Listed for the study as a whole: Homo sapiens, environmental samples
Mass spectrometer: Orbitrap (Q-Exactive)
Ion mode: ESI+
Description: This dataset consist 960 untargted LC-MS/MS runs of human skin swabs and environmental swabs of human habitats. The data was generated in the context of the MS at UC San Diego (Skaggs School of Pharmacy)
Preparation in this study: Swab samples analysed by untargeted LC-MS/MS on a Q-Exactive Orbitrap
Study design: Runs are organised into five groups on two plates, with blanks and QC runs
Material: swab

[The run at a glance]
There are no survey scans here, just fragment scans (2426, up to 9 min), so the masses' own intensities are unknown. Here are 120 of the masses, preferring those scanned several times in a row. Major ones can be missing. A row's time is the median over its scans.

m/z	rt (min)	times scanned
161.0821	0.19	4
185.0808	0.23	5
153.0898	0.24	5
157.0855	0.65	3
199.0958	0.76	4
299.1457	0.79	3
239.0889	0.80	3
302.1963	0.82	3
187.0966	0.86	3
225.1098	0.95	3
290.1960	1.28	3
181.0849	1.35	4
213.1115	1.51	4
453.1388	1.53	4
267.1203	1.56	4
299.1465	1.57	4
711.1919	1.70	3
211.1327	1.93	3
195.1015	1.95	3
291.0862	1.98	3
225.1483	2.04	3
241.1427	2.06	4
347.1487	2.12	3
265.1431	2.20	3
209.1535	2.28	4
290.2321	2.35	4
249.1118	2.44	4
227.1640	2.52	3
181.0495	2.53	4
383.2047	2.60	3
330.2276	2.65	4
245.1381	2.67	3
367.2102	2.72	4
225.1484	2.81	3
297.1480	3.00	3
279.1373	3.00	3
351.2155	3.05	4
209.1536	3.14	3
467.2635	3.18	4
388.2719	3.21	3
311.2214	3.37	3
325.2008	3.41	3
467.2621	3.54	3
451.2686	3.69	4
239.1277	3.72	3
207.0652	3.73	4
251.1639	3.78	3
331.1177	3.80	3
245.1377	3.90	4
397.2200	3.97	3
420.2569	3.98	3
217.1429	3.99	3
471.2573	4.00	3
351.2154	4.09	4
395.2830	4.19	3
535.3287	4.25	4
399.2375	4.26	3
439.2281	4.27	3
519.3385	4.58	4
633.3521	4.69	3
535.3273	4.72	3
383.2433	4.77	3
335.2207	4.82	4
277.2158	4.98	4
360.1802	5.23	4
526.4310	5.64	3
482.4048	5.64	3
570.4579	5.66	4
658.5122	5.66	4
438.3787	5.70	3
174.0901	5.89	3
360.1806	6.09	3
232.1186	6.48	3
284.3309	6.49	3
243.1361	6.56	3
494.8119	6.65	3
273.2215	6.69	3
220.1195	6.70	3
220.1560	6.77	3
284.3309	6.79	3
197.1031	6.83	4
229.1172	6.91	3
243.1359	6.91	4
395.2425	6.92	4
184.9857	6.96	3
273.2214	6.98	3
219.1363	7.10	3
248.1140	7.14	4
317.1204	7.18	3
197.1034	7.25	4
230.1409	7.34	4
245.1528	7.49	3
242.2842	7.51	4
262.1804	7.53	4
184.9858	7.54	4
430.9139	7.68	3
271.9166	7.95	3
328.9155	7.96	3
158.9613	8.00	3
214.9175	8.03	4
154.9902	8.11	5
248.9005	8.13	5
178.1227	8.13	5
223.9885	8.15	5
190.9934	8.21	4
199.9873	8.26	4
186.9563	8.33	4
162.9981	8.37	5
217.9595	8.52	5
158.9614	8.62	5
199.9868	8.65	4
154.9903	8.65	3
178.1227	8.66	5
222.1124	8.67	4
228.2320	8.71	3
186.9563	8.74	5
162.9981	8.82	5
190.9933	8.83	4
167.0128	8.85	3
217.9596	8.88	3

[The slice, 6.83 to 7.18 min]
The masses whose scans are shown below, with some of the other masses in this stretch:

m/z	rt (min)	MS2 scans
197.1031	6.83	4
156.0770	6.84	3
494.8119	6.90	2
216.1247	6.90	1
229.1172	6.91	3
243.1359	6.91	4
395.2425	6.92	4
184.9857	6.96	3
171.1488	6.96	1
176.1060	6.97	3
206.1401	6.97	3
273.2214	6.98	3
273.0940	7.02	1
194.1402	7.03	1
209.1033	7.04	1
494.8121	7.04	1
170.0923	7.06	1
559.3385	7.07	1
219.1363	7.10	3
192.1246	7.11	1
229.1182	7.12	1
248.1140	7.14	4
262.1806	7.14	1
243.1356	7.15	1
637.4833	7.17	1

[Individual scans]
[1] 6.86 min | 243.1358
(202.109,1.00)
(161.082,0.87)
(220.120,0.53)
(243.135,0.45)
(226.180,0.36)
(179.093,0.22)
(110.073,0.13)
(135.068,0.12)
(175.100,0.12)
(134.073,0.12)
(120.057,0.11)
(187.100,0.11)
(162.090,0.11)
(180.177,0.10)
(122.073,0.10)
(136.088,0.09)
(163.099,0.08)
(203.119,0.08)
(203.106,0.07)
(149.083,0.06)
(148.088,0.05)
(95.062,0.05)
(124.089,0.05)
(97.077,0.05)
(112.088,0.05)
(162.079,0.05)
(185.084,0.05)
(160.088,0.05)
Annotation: Composition C12H15N6+; not identified further. Another ion of the same compound would help confirm this.

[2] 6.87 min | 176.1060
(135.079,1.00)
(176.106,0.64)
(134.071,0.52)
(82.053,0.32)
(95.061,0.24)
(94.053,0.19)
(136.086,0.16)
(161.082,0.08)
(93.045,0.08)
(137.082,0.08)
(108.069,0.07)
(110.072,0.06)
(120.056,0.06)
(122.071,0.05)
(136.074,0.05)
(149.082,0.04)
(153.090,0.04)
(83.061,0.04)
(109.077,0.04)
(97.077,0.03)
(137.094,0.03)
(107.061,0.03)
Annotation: Ion formula probably C11H14NO+. This scan alone may not settle the call.

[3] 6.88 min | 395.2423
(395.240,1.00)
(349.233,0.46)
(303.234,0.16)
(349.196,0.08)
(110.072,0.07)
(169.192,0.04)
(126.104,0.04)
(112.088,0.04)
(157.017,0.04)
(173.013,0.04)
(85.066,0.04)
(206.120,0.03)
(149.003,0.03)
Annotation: Ion formula probably C20H36NaO6+. This scan alone may not settle the call.

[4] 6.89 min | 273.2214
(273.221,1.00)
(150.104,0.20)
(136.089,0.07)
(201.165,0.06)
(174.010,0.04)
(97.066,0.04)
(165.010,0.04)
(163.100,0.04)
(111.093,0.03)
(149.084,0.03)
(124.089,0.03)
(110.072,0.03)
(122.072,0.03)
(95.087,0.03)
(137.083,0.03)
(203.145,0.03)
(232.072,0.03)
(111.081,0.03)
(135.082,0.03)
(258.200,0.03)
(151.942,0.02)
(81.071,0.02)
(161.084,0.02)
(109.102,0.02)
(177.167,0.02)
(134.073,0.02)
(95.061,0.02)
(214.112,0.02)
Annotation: Ion formula probably C19H29O+. This scan alone may not settle the call.

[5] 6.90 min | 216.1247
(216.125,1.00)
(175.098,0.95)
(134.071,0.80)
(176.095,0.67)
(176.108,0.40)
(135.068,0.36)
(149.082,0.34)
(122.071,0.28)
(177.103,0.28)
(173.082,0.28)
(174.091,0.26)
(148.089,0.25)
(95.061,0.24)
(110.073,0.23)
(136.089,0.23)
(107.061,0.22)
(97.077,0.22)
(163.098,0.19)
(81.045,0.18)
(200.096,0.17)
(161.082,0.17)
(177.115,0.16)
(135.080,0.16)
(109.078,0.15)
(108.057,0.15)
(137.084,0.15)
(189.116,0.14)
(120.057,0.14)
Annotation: Composition C11H14N5+; not identified further. This scan alone may not settle the call.

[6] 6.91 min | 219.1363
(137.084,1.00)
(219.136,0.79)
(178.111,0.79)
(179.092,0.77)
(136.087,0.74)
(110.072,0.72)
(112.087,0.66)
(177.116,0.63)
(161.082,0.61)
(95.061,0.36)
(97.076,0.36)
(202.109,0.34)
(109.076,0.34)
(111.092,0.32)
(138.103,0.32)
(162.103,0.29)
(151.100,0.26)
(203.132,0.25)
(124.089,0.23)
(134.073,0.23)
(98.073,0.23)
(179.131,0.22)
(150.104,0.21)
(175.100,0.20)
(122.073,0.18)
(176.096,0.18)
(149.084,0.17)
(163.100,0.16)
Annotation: Composition C10H15N6+; not identified further.

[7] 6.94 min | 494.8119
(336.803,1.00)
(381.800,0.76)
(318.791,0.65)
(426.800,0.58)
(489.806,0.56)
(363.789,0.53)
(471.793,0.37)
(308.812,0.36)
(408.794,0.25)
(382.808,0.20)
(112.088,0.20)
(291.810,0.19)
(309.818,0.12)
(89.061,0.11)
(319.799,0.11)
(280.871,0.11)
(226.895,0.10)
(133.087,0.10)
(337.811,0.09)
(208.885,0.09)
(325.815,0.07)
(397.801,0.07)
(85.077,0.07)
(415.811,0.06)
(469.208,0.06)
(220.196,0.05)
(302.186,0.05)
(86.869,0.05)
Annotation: Reads as inorganic or metal-containing ion.

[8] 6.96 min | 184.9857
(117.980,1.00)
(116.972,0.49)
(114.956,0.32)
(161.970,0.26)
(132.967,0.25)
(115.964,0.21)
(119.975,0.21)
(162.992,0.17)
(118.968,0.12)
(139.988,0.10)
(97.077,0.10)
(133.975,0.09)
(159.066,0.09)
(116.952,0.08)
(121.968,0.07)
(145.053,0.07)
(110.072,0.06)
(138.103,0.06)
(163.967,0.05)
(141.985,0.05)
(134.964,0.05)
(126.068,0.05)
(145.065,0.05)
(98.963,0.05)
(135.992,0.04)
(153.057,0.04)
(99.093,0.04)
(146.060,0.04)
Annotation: Reads as inorganic or metal-containing ion.

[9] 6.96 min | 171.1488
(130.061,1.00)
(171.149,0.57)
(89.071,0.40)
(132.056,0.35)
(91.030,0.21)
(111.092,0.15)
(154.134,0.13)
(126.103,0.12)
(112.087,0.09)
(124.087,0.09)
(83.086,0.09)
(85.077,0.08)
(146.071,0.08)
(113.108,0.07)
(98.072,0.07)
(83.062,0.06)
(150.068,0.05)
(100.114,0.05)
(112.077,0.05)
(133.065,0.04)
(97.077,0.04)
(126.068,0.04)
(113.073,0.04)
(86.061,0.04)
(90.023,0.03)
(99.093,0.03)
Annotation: Ion formula probably C9H19N2O+. This scan alone may not settle the call. Some main peaks are unassigned, so the spectrum may be mixed.

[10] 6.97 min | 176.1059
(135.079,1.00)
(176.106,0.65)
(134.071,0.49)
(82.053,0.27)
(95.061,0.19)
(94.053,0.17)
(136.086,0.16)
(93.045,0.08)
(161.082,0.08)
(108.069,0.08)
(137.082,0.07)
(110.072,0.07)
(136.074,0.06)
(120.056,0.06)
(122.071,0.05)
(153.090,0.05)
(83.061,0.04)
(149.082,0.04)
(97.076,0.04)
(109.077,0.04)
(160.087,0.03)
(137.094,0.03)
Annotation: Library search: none. Formula: undetermined. Fragments with one fitting formula: 134.071 C7H8N3+, 122.071 C6H8N3+, 120.056 C6H6N3+.

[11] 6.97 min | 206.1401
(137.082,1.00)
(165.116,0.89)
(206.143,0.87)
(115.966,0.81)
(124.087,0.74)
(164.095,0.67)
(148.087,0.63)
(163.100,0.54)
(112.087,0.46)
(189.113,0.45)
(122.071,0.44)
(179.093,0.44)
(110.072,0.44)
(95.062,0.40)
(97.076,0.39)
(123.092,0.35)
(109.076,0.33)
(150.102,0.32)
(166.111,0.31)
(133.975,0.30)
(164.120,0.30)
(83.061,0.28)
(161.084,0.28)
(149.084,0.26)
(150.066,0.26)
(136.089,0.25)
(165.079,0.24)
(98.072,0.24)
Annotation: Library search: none. Formula: undetermined. Precursor loses NH3 to 189.113. Fragments with one fitting formula: 150.102 C8H12N3+, 148.087 C8H10N3+, 137.082 C6H9N4+, 124.087 C6H10N3+, 122.071 C6H8N3+, 112.087 C5H10N3+, 109.076 C6H9N2+, 97.076 C5H9N2+, 83.061 C4H7N2+.

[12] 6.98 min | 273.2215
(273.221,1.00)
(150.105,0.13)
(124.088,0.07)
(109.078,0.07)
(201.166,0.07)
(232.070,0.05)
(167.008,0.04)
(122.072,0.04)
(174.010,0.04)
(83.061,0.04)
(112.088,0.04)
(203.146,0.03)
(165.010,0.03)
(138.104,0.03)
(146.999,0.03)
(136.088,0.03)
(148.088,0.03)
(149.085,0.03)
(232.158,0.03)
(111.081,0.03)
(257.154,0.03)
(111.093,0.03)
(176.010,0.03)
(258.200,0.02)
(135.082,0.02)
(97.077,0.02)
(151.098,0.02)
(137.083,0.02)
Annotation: Ion formula probably C19H29O+. This scan alone may not settle the call.

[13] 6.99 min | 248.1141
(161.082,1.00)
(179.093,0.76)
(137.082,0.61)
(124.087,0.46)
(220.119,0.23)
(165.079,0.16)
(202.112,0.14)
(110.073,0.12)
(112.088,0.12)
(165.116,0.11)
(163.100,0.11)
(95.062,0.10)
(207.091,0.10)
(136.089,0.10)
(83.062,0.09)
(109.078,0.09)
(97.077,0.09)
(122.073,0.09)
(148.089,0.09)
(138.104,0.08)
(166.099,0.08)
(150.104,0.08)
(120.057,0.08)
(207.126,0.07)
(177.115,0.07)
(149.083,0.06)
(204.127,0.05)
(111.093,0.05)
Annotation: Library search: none. Ranked ion formulas (unconfirmed): C11H14N5O2+ 0.80. If right, neutral C11H13N5O2, [M+H]+. If C11H14N5O2+: assigned ions: 220.119 C10H14N5O+, 179.093 C8H11N4O+, 161.082 C8H9N4+, 149.083 C7H9N4+, 137.082 C6H9N4+, 124.087 C6H10N3+, 111.093 C6H11N2+. Precursor loses CO to 220.119.

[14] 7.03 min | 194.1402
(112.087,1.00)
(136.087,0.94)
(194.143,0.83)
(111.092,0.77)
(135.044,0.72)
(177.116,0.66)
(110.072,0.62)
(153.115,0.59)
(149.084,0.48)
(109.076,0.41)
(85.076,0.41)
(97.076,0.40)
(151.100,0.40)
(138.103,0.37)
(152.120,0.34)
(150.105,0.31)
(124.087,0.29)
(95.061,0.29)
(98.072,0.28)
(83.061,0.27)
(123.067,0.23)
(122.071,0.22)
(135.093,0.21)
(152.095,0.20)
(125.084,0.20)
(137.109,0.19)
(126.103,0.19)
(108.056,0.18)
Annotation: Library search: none. Ranked ion formulas (unconfirmed): C9H16N5+ 0.62. If right, neutral C9H15N5, [M+H]+. If C9H16N5+: fragment formulas: 138.103 C7H12N3+, 136.087 C7H10N3+, 126.103 C6H12N3+, 124.087 C6H10N3+, 122.071 C6H8N3+, 112.087 C5H10N3+, 111.092 C6H11N2+, 110.072 C5H8N3+, 109.076 C6H9N2+, 108.056 C5H6N3+, 98.072 C4H8N3+, 97.076 C5H9N2+, 95.061 C5H7N2+, 85.076 C4H9N2+, 83.061 C4H7N2+.

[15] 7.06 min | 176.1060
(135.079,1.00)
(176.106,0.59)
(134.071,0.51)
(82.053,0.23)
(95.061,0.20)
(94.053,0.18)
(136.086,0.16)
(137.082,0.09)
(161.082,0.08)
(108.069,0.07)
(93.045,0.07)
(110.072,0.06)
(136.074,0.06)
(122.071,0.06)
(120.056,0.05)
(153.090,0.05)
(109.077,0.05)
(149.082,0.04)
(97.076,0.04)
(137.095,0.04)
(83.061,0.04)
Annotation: Ion formula probably C11H14NO+. This scan alone may not settle the call.

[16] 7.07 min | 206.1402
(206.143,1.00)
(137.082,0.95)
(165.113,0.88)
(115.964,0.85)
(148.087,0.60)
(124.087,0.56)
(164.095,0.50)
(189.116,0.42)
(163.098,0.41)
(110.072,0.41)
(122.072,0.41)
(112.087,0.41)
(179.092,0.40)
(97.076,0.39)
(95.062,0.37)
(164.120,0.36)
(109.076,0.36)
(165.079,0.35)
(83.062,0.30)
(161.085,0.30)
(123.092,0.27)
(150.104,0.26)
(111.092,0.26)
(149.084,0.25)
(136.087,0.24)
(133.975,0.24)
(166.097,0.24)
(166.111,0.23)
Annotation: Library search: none. Formula: undetermined. Fragments with one fitting formula: 165.113 C8H13N4+, 163.098 C8H11N4+, 148.087 C8H10N3+, 137.082 C6H9N4+, 136.087 C7H10N3+, 124.087 C6H10N3+, 112.087 C5H10N3+, 111.092 C6H11N2+, 109.076 C6H9N2+, 97.076 C5H9N2+.

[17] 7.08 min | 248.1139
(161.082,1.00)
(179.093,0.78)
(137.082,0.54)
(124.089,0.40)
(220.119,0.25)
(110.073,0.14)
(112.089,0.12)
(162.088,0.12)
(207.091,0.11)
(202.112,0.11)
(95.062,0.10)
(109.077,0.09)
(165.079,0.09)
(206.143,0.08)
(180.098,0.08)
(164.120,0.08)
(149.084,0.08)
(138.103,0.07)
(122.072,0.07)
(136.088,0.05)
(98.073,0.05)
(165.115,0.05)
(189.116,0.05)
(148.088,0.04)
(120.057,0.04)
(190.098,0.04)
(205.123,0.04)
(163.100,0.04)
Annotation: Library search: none. Ranked ion formulas (unconfirmed): C11H14N5O2+ 0.87. If right, neutral C11H13N5O2, [M+H]+. If C11H14N5O2+: fragment formulas: 220.119 C10H14N5O+, 190.098 C10H12N3O+, 179.093 C8H11N4O+, 161.082 C8H9N4+, 138.103 C7H12N3+, 137.082 C6H9N4+, 120.057 C6H6N3+. Precursor loses CO to 220.119.

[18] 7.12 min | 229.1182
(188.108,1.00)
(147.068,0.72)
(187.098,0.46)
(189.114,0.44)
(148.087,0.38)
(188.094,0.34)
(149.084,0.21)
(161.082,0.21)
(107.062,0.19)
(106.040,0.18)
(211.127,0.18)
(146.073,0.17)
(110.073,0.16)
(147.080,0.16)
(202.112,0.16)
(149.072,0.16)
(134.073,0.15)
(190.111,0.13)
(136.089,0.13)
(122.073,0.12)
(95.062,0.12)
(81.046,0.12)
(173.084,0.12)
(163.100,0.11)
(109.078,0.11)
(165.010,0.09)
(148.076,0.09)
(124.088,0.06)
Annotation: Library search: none. Formula: undetermined. Fragments with one fitting formula: 161.082 C8H9N4+, 148.087 C8H10N3+.

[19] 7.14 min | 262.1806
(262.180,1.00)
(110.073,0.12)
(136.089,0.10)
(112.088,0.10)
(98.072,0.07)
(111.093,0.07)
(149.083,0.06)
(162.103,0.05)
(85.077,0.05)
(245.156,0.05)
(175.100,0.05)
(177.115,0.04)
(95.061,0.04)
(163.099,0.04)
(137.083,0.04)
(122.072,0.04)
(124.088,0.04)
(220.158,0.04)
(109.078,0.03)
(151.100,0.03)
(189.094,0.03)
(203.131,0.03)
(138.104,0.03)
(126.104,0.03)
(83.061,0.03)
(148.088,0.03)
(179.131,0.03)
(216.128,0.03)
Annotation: Ion formula probably C16H24NO2+.
Peaks:
122.072: C8H10O+•
136.089: C9H12O+•
137.083: C8H11NO+•
148.088: C10H12O+•
149.083: C9H11NO+•
151.100: C9H13NO+•
162.103: C11H14O+•
163.099: C10H13NO+•
175.100: C11H13NO+•
177.115: C11H15NO+•
179.131: C11H17NO+•
203.131: C13H17NO+•
262.180: C16H24NO2+ (precursor)

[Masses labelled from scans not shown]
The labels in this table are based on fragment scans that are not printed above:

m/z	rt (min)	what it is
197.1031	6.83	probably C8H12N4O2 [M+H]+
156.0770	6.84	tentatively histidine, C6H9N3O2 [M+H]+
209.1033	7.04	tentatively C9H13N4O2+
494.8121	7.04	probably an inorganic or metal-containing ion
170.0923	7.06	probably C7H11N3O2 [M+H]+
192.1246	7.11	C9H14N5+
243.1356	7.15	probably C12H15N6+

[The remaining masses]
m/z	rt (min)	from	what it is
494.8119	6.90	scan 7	probably an inorganic or metal-containing ion
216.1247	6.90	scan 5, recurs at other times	probably C11H14N5+ (perhaps background, or a peak's tail)
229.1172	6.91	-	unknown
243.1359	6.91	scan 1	probably C12H15N6+
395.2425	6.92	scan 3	tentatively C20H36NaO6+
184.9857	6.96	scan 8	probably an inorganic or metal-containing ion
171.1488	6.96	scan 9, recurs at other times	tentatively C9H19N2O+ (the spectrum may be mixed) (perhaps background, or a peak's tail)
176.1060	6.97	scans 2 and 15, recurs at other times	tentatively C11H14NO+ (perhaps background, or a peak's tail)
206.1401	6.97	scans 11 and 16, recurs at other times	unknown (perhaps background, or a peak's tail)
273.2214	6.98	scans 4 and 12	tentatively C19H29O+
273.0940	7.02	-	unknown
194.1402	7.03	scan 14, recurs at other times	unknown (perhaps background, or a peak's tail)
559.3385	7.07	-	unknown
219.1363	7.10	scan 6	probably C10H15N6+
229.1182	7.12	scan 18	unknown
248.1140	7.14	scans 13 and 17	unknown
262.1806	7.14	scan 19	tentatively C16H24NO2+
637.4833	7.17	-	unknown